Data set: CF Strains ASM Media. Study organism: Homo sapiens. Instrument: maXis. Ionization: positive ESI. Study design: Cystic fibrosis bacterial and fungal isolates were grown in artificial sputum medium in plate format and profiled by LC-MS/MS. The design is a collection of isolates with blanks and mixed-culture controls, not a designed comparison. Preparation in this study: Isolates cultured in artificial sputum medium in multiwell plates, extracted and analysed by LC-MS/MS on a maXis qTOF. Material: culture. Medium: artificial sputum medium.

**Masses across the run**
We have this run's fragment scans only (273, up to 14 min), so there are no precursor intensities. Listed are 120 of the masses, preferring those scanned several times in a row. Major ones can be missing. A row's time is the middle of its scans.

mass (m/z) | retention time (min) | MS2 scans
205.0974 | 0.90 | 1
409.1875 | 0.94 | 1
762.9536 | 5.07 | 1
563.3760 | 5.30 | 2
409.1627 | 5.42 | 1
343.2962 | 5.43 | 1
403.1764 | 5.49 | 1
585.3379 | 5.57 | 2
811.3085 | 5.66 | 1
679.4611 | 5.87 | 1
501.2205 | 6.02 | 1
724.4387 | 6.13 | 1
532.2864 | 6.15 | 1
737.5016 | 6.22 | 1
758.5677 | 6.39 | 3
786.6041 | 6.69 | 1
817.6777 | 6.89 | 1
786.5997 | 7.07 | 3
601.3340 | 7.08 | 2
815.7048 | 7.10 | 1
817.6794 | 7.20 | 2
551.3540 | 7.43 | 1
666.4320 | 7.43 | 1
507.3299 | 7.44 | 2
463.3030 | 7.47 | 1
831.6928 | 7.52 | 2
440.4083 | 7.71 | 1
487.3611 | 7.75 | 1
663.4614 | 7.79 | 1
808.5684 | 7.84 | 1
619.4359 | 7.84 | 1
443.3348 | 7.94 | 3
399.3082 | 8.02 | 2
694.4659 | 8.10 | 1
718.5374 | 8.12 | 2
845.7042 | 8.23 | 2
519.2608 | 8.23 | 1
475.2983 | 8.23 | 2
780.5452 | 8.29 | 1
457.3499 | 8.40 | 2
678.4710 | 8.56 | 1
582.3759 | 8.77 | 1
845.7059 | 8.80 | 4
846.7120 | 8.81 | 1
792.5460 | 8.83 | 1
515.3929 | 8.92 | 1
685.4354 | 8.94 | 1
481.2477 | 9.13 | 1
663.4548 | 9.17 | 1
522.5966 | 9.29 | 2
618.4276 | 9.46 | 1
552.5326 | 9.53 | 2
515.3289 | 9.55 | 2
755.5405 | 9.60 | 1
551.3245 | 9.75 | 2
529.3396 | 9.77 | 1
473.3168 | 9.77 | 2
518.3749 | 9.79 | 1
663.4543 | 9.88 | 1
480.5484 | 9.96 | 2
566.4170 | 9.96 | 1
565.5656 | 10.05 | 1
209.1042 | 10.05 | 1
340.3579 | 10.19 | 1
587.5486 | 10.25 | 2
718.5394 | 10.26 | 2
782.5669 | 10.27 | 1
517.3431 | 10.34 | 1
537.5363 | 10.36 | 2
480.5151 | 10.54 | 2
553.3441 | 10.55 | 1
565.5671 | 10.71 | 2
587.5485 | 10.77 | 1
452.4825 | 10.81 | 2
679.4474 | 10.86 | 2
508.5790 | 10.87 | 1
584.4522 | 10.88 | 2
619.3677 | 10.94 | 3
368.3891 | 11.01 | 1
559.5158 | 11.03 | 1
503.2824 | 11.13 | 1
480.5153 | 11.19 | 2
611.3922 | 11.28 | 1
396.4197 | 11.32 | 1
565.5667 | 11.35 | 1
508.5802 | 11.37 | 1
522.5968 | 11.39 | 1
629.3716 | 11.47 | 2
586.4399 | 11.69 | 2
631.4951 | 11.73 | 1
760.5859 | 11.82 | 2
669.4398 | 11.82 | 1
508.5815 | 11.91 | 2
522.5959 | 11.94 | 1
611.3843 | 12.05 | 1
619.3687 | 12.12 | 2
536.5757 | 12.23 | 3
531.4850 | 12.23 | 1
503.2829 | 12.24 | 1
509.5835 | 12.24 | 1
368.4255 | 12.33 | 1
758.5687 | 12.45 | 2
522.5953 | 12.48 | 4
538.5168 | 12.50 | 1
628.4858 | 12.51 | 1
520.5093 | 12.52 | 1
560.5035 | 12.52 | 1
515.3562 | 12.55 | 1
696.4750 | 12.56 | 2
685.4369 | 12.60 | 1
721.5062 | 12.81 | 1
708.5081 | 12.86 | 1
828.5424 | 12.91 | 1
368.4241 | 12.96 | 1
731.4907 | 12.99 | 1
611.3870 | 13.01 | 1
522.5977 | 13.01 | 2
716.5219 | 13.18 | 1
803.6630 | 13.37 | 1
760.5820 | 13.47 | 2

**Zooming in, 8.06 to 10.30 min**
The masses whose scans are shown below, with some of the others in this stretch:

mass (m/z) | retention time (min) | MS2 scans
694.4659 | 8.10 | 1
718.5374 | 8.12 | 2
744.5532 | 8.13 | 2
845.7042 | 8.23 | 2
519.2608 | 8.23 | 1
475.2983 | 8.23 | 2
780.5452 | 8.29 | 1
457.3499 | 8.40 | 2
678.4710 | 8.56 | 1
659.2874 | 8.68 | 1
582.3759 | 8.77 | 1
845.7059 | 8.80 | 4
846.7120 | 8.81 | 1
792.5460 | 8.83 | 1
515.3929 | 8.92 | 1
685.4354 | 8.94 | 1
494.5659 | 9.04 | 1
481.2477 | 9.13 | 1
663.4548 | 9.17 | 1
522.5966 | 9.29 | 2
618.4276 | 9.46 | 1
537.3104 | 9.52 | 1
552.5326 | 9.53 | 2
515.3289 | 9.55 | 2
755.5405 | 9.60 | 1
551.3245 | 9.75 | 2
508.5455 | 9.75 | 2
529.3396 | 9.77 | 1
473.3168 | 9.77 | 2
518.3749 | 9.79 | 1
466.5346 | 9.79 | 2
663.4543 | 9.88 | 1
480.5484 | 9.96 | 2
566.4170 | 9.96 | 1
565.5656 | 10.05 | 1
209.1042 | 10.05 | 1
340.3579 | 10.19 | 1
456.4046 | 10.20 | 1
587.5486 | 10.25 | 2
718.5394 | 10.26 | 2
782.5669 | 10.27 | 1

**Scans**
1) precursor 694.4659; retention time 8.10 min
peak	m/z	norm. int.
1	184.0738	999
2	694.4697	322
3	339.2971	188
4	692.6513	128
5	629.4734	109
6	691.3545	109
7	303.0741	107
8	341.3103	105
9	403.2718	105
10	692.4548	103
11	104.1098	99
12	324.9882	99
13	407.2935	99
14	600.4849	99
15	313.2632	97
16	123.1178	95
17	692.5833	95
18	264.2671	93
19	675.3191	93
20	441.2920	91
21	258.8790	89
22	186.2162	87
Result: A weak lead: PS 29:0, C35H68NO10P, [M+H]+. (p = 0.58).
Peaks:
- 694.4697 = precursor
- 600.4849 = C34H66NO7+ (loss of CH3O3P)
- 407.2935 = C21H44O5P+
- 403.2718 = C21H39O7+
- 264.2671 = C18H34N+
- 184.0738 = C5H15NO4P+
- 123.1178 = C9H15+

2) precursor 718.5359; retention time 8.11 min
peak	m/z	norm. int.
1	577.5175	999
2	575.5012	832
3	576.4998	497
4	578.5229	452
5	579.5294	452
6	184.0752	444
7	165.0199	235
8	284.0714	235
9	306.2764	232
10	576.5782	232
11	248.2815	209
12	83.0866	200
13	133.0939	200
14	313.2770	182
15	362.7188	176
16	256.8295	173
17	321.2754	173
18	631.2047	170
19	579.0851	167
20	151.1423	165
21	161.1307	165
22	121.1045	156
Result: Tentative composition C39H77NO8P+. (p = 0.80). Likely class: Glycerophospholipids.
Peaks:
- 577.5175 = C37H69O4+
- 576.4998 = C36H66NO4+
- 575.5012 = C37H67O4+
- 184.0752 = C12H10NO+
- 83.0866 = C6H11+

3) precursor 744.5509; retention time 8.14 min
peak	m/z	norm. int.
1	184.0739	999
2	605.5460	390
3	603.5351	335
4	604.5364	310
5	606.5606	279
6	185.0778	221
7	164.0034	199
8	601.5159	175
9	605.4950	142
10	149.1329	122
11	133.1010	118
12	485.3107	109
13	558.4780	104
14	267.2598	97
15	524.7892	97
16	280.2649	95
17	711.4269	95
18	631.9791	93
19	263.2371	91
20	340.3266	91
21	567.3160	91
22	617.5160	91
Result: Tentative composition C41H79NO8P+. (p = 0.58).
Peaks:
- 617.5160 = C39H69O5+
- 603.5351 = C39H71O4+
- 280.2649 = C18H34NO+
- 263.2371 = C18H31O+
- 184.0739 = C5H15NO4P+
- 149.1329 = C11H17+
- 133.1010 = C10H13+

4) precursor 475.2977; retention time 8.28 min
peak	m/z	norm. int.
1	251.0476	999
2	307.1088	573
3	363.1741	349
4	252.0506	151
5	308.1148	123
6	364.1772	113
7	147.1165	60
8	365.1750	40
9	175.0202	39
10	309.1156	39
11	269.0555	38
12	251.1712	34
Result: Tentatively bis(2,4-ditert-butylphenyl) hydrogen phosphate, CC(C)(C)c1ccc(OP(=O)(O)Oc2ccc(C(C)(C)C)cc2C(C)(C)C)c(C(C)(C)C)c1 (C28H43O4P, [M+H]+). (p = 0.68). Likely class: Organic phosphoric acids and derivatives.
Structure candidates for C28H43O4P [M+H]+, most likely first:
- bis(2,4-ditert-butylphenyl) hydrogen phosphate, CC(C)(C)c1ccc(OP(=O)(O)Oc2ccc(C(C)(C)C)cc2C(C)(C)C)c(C(C)(C)C)c1: 0.68
- other: 0.32
Peaks:
- 363.1741 = C20H28O4P+
- 307.1088 = C16H20O4P+
- 147.1165 = C11H15+

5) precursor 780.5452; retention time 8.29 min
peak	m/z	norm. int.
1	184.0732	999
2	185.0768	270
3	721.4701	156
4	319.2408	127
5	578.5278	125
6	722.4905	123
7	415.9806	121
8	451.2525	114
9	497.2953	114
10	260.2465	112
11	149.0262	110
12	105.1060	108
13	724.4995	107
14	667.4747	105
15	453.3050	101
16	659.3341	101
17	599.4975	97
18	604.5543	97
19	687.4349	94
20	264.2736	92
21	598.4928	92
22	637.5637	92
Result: Tentative composition C42H80NNaO8P+. This ion alone may not settle the call. (p = 0.77).
Peaks:
- 667.4747 = C38H68O7P+

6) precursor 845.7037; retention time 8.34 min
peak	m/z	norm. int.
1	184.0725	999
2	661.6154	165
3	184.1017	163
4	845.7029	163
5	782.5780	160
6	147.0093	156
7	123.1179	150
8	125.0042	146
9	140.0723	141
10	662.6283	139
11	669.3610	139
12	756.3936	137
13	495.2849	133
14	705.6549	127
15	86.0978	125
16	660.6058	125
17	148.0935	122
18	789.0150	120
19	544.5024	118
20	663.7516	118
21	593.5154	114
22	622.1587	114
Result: A weak lead: PC O-40:2, C48H94NO7P, [M+NH4]+. A better scan would help confirm this. (p = 0.68).
Peaks:
- 845.7029 = precursor
- 663.7516 = C45H95N2+
- 662.6283 = C46H80NO+
- 661.6154 = C43H81O4+
- 660.6058 = C39H83NO4P+
- 184.0725 = C5H15NO4P+
- 123.1179 = C9H15+
- 86.0978 = C5H12N+

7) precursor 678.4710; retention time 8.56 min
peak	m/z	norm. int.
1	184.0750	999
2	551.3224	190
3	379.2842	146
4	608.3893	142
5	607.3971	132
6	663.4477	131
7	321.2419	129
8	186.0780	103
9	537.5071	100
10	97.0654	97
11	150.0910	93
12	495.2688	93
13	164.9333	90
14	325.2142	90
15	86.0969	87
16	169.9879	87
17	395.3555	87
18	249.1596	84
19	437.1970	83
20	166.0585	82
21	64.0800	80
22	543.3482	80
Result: Tentative composition C35H69NO9P+. (p = 0.58).
Peaks:
- 608.3893 = C30H59NO9P+ (loss of C5H10)
- 607.3971 = C31H60O9P+ (loss of C4H9N)
- 495.2688 = C23H44O9P+
- 437.1970 = C19H34O9P+
- 395.3555 = C25H47O3+
- 379.2842 = C23H39O4+
- 321.2419 = C20H33O3+
- 249.1596 = C12H26O3P+
- 150.0910 = C9H12NO+
- 97.0654 = C6H9O+
- 86.0969 = C5H12N+

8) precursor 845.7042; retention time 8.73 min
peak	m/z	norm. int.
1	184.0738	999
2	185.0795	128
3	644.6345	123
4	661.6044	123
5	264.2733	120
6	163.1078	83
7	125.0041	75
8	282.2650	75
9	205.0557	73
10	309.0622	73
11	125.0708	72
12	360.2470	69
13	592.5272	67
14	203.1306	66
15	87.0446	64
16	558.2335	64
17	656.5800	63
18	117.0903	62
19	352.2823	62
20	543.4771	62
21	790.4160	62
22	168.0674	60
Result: A weak lead: PC O-40:2, C48H94NO7P, [M+NH4]+. A better scan would help confirm this. (p = 0.69).
Peaks:
- 644.6345 = C43H82NO2+
- 592.5272 = C37H70NO4+
- 352.2823 = C21H38NO3+
- 184.0738 = C5H15NO4P+
- 163.1078 = C6H15N2O3+
- 125.0708 = C6H9N2O+
- 117.0903 = C6H13O2+
- 87.0446 = C4H7O2+

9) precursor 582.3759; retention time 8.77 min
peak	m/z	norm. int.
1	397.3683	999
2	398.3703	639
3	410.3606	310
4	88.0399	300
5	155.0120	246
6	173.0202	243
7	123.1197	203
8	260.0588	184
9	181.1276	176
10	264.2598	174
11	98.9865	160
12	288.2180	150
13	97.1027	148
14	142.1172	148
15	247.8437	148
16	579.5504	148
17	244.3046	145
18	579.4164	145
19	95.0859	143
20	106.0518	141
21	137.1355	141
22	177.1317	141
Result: A weak lead: LPS 22:0, C28H56NO9P, [M+H]+. (p = 0.52).
Peaks:
- 410.3606 = C25H48NO3+
- 397.3683 = C25H49O3+
- 288.2180 = C15H30NO4+
- 173.0202 = C3H10O6P+
- 95.0859 = C7H11+
- 88.0399 = C3H6NO2+

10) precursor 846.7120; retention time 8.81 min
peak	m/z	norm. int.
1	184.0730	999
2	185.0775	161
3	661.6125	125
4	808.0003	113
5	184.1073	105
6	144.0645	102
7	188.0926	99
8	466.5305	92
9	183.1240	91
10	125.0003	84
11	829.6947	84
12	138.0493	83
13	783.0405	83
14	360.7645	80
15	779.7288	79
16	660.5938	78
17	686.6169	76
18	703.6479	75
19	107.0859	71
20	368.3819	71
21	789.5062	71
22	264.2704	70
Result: A weak lead: PC O-40:2, C48H94NO7P, [M+NH4]+. What was isolated is the M+1 isotope of that ion. (p = 0.70)

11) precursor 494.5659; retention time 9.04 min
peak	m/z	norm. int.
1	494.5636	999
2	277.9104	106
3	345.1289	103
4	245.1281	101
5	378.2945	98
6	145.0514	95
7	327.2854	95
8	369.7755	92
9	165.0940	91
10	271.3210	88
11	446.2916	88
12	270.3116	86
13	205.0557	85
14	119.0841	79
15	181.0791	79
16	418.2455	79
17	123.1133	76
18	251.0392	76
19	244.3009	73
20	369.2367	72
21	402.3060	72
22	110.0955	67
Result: Tentative composition C34H72N+.

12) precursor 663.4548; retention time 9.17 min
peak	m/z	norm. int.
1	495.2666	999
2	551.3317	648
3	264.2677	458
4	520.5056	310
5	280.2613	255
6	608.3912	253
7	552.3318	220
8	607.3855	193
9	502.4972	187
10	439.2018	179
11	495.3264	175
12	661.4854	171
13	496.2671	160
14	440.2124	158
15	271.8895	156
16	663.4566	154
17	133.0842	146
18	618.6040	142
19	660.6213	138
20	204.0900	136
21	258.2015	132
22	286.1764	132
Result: Tentatively Tris(2,4-di-tert-butylphenyl)phosphate, CC(C)(C)c1ccc(OP(=O)(Oc2ccc(C(C)(C)C)cc2C(C)(C)C)Oc2ccc(C(C)(C)C)cc2C(C)(C)C)c(C(C)(C)C)c1 (C42H63O4P, [M+H]+). Much of the strong signal is not assigned to this ion.

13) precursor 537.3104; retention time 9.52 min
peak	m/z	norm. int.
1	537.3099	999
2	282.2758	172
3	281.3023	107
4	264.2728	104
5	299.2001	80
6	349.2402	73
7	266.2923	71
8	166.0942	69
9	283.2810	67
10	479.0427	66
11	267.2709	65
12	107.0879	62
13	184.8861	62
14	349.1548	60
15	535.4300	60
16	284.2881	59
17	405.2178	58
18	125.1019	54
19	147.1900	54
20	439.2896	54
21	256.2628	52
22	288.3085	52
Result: Tentative composition C31H47NaO4P+. This ion alone may not settle the call.

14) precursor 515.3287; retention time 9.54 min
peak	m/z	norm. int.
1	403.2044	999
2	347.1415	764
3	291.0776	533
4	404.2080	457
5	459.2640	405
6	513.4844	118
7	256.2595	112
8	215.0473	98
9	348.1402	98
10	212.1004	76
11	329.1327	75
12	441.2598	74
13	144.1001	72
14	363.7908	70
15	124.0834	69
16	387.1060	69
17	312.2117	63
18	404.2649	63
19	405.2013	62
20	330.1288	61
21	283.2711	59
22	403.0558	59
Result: Likely formula C31H47O4P ([M+H]+, ion C31H48O4P+). (p = 0.84).
Structure candidates for C31H47O4P [M+H]+, most likely first:
- CC(=O)CP(=O)(Oc1ccc(C(C)(C)C)cc1C(C)(C)C)Oc1ccc(C(C)(C)C)cc1C(C)(C)C (in silico): 0.06
- CC(C)(C)c1cc2c(c(C(C)(C)C)c1)OP(=O)(O)Oc1c(cc(C(C)(C)C)cc1C(C)(C)C)CCC2: 0.06
- other: 0.88
Peaks:
- 459.2640 = C27H40O4P+ (loss of C4H8)
- 403.2044 = C23H32O4P+
- 347.1415 = C19H24O4P+
- 329.1327 = C19H22O3P+
- 291.0776 = C15H16O4P+
- 215.0473 = C9H12O4P+

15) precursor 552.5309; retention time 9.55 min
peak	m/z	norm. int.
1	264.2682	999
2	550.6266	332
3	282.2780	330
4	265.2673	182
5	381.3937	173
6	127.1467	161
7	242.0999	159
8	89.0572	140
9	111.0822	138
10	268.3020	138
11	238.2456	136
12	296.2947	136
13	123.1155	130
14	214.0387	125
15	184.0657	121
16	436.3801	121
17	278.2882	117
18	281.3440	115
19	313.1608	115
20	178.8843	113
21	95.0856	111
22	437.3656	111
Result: The ion is C35H70NO3+. A better scan would help confirm this.

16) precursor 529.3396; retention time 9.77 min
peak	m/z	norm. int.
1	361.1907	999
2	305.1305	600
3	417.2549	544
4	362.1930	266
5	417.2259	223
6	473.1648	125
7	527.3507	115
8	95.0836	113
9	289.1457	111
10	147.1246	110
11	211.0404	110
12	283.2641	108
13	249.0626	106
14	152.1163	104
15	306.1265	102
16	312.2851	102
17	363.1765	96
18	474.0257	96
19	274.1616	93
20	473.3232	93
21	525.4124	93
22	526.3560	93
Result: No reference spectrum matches. No confident formula. Fragments with one fitting formula: 147.1246 C5H15N4O+.

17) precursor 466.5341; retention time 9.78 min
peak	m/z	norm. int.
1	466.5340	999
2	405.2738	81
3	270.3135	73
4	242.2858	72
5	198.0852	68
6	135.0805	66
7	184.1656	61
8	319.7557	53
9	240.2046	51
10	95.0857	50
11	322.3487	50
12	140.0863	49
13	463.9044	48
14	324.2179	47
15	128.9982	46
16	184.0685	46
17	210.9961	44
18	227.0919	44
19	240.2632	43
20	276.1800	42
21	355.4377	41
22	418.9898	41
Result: Tentative composition C32H68N+.

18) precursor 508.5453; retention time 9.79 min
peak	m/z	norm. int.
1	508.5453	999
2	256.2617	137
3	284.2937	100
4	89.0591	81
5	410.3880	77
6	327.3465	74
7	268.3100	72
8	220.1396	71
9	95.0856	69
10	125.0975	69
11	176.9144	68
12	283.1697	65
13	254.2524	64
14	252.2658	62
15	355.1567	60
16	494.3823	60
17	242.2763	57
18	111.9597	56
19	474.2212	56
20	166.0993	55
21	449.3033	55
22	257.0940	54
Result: Tentative composition C34H70NO+.

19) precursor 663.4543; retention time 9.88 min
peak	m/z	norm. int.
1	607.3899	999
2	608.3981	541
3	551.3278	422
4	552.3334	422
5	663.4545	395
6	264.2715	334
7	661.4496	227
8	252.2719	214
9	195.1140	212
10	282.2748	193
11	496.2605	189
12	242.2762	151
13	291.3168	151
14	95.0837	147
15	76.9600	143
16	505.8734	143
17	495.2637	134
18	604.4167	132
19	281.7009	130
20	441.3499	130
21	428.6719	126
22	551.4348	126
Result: [M+H]+ of C42H63O4P; a weak lead is Tris(2,4-di-tert-butylphenyl)phosphate, CC(C)(C)c1ccc(OP(=O)(Oc2ccc(C(C)(C)C)cc2C(C)(C)C)Oc2ccc(C(C)(C)C)cc2C(C)(C)C)c(C(C)(C)C)c1 or something close to it.

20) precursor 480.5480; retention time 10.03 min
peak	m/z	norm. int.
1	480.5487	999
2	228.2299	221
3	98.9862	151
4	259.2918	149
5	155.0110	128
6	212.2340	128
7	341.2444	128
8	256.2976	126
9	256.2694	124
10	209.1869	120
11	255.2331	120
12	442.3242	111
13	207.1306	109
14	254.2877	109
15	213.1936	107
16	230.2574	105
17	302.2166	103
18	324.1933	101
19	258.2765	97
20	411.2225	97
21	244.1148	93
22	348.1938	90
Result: Tentative composition C33H70N+. A better scan would help confirm this. Much of the strong signal is not assigned to this ion.

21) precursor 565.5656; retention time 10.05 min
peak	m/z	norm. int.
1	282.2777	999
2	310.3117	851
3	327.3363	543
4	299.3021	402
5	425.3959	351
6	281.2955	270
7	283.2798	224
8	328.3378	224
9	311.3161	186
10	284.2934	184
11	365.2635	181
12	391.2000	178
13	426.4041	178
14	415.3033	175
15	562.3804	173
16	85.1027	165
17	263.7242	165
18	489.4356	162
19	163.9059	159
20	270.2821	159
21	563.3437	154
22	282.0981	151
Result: The ion is C36H73N2O2+. A better scan would help confirm this. Much of the strong signal is not assigned to this ion.

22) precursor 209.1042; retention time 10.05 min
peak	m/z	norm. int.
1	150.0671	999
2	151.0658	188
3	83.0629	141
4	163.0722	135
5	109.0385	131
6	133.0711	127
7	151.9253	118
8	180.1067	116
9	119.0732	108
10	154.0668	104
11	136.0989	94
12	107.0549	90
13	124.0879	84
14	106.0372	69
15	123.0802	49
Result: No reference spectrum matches. Ranked ion formulas (unconfirmed): C9H13N4O2+ 0.37.

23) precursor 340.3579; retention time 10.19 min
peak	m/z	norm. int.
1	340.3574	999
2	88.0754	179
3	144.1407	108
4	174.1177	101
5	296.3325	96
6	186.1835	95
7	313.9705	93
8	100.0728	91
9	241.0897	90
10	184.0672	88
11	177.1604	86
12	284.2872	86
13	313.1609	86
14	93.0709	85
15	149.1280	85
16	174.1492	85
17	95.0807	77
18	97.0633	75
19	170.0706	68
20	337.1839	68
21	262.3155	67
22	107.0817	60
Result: Tentative composition C22H46NO+.

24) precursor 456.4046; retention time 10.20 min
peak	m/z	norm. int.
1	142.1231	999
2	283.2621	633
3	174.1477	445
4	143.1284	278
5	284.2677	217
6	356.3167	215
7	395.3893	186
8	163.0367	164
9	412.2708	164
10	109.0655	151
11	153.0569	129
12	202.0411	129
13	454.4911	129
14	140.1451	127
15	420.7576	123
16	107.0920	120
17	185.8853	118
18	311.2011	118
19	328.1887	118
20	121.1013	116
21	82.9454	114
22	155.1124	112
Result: Tentative composition C27H54NO4+. (p = 0.83).
Peaks:
- 395.3893 = C26H51O2+ (loss of CH3NO2)
- 356.3167 = C21H42NO3+
- 283.2621 = C18H35O2+
- 174.1477 = C9H20NO2+
- 142.1231 = C8H16NO+
- 121.1013 = C9H13+
- 109.0655 = C7H9O+

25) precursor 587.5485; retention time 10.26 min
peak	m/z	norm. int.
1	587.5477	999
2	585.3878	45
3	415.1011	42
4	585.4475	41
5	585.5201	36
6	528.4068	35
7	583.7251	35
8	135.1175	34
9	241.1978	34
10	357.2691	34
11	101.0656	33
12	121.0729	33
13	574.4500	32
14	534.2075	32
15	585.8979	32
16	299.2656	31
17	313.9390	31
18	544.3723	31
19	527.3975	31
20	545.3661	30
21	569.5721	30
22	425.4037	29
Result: Tentative composition C36H72N2NaO2+. This ion alone may not settle the call.

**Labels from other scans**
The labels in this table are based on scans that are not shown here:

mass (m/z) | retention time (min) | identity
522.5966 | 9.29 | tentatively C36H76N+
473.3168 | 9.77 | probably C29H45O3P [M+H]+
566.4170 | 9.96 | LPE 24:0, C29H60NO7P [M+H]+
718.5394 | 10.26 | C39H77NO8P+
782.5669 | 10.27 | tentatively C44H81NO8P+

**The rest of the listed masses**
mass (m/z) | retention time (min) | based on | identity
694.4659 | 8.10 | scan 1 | tentatively PS 29:0, C35H68NO10P [M+H]+
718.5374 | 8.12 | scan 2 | tentatively C39H77NO8P+
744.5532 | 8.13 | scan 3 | tentatively C41H79NO8P+
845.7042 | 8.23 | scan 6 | tentatively PC O-40:2, C48H94NO7P [M+NH4]+
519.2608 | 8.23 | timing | probably [M+2Na-H]+ of the molecule that gives 475.2983 (C28H43O4P), usually a lab contaminant
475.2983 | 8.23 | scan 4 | tentatively bis(2,4-ditert-butylphenyl) hydrogen phosphate, C28H43O4P [M+H]+, usually a lab contaminant
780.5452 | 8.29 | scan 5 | tentatively C42H80NNaO8P+
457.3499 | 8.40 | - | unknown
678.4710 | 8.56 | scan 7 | tentatively C35H69NO9P+
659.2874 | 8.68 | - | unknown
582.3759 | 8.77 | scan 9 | tentatively LPS 22:0, C28H56NO9P [M+H]+
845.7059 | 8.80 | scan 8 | tentatively PC O-40:2, C48H94NO7P [M+NH4]+
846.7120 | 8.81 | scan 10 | perhaps an isotope peak of C48H98N2O7P+
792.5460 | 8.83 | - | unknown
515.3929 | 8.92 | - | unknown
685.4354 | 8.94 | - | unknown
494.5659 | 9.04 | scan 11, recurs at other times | tentatively C34H72N+ (perhaps background, or a peak's tail)
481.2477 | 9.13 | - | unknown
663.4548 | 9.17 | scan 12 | tentatively Tris(2,4-di-tert-butylphenyl)phosphate, C42H63O4P [M+H]+ (the spectrum may be mixed), usually a lab contaminant
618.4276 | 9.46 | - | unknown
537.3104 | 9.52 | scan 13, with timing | probably [M+Na]+ of the molecule that gives 515.3289 (C31H47O4P)
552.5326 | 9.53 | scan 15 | probably C35H70NO3+
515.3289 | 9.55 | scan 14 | probably C31H47O4P [M+H]+
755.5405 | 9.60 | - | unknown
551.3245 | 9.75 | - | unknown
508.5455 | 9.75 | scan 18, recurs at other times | tentatively C34H70NO+ (perhaps background, or a peak's tail)
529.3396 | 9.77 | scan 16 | unknown
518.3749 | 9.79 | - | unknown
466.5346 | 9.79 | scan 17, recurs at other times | tentatively C32H68N+ (perhaps background, or a peak's tail)
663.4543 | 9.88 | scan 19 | tentatively Tris(2,4-di-tert-butylphenyl)phosphate or an isomer, C42H63O4P [M+H]+, usually a lab contaminant
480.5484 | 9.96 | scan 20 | tentatively C33H70N+ (the spectrum may be mixed)
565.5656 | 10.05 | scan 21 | probably C36H73N2O2+ (the spectrum may be mixed)
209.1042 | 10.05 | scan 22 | unknown
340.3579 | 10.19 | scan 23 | tentatively C22H46NO+
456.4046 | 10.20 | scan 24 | tentatively C27H54NO4+
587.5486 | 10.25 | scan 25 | tentatively C36H72N2NaO2+

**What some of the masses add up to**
- At 8.23 min, 2 masses probably come from one molecule, tentatively bis(2,4-ditert-butylphenyl) hydrogen phosphate (C28H43O4P), usually a lab contaminant: 475.2983 [M+H]+ and 519.2608 [M+2Na-H]+.
- At 9.55 min, 2 masses probably come from one molecule, C31H47O4P: 515.3289 [M+H]+ and 537.3104 [M+Na]+.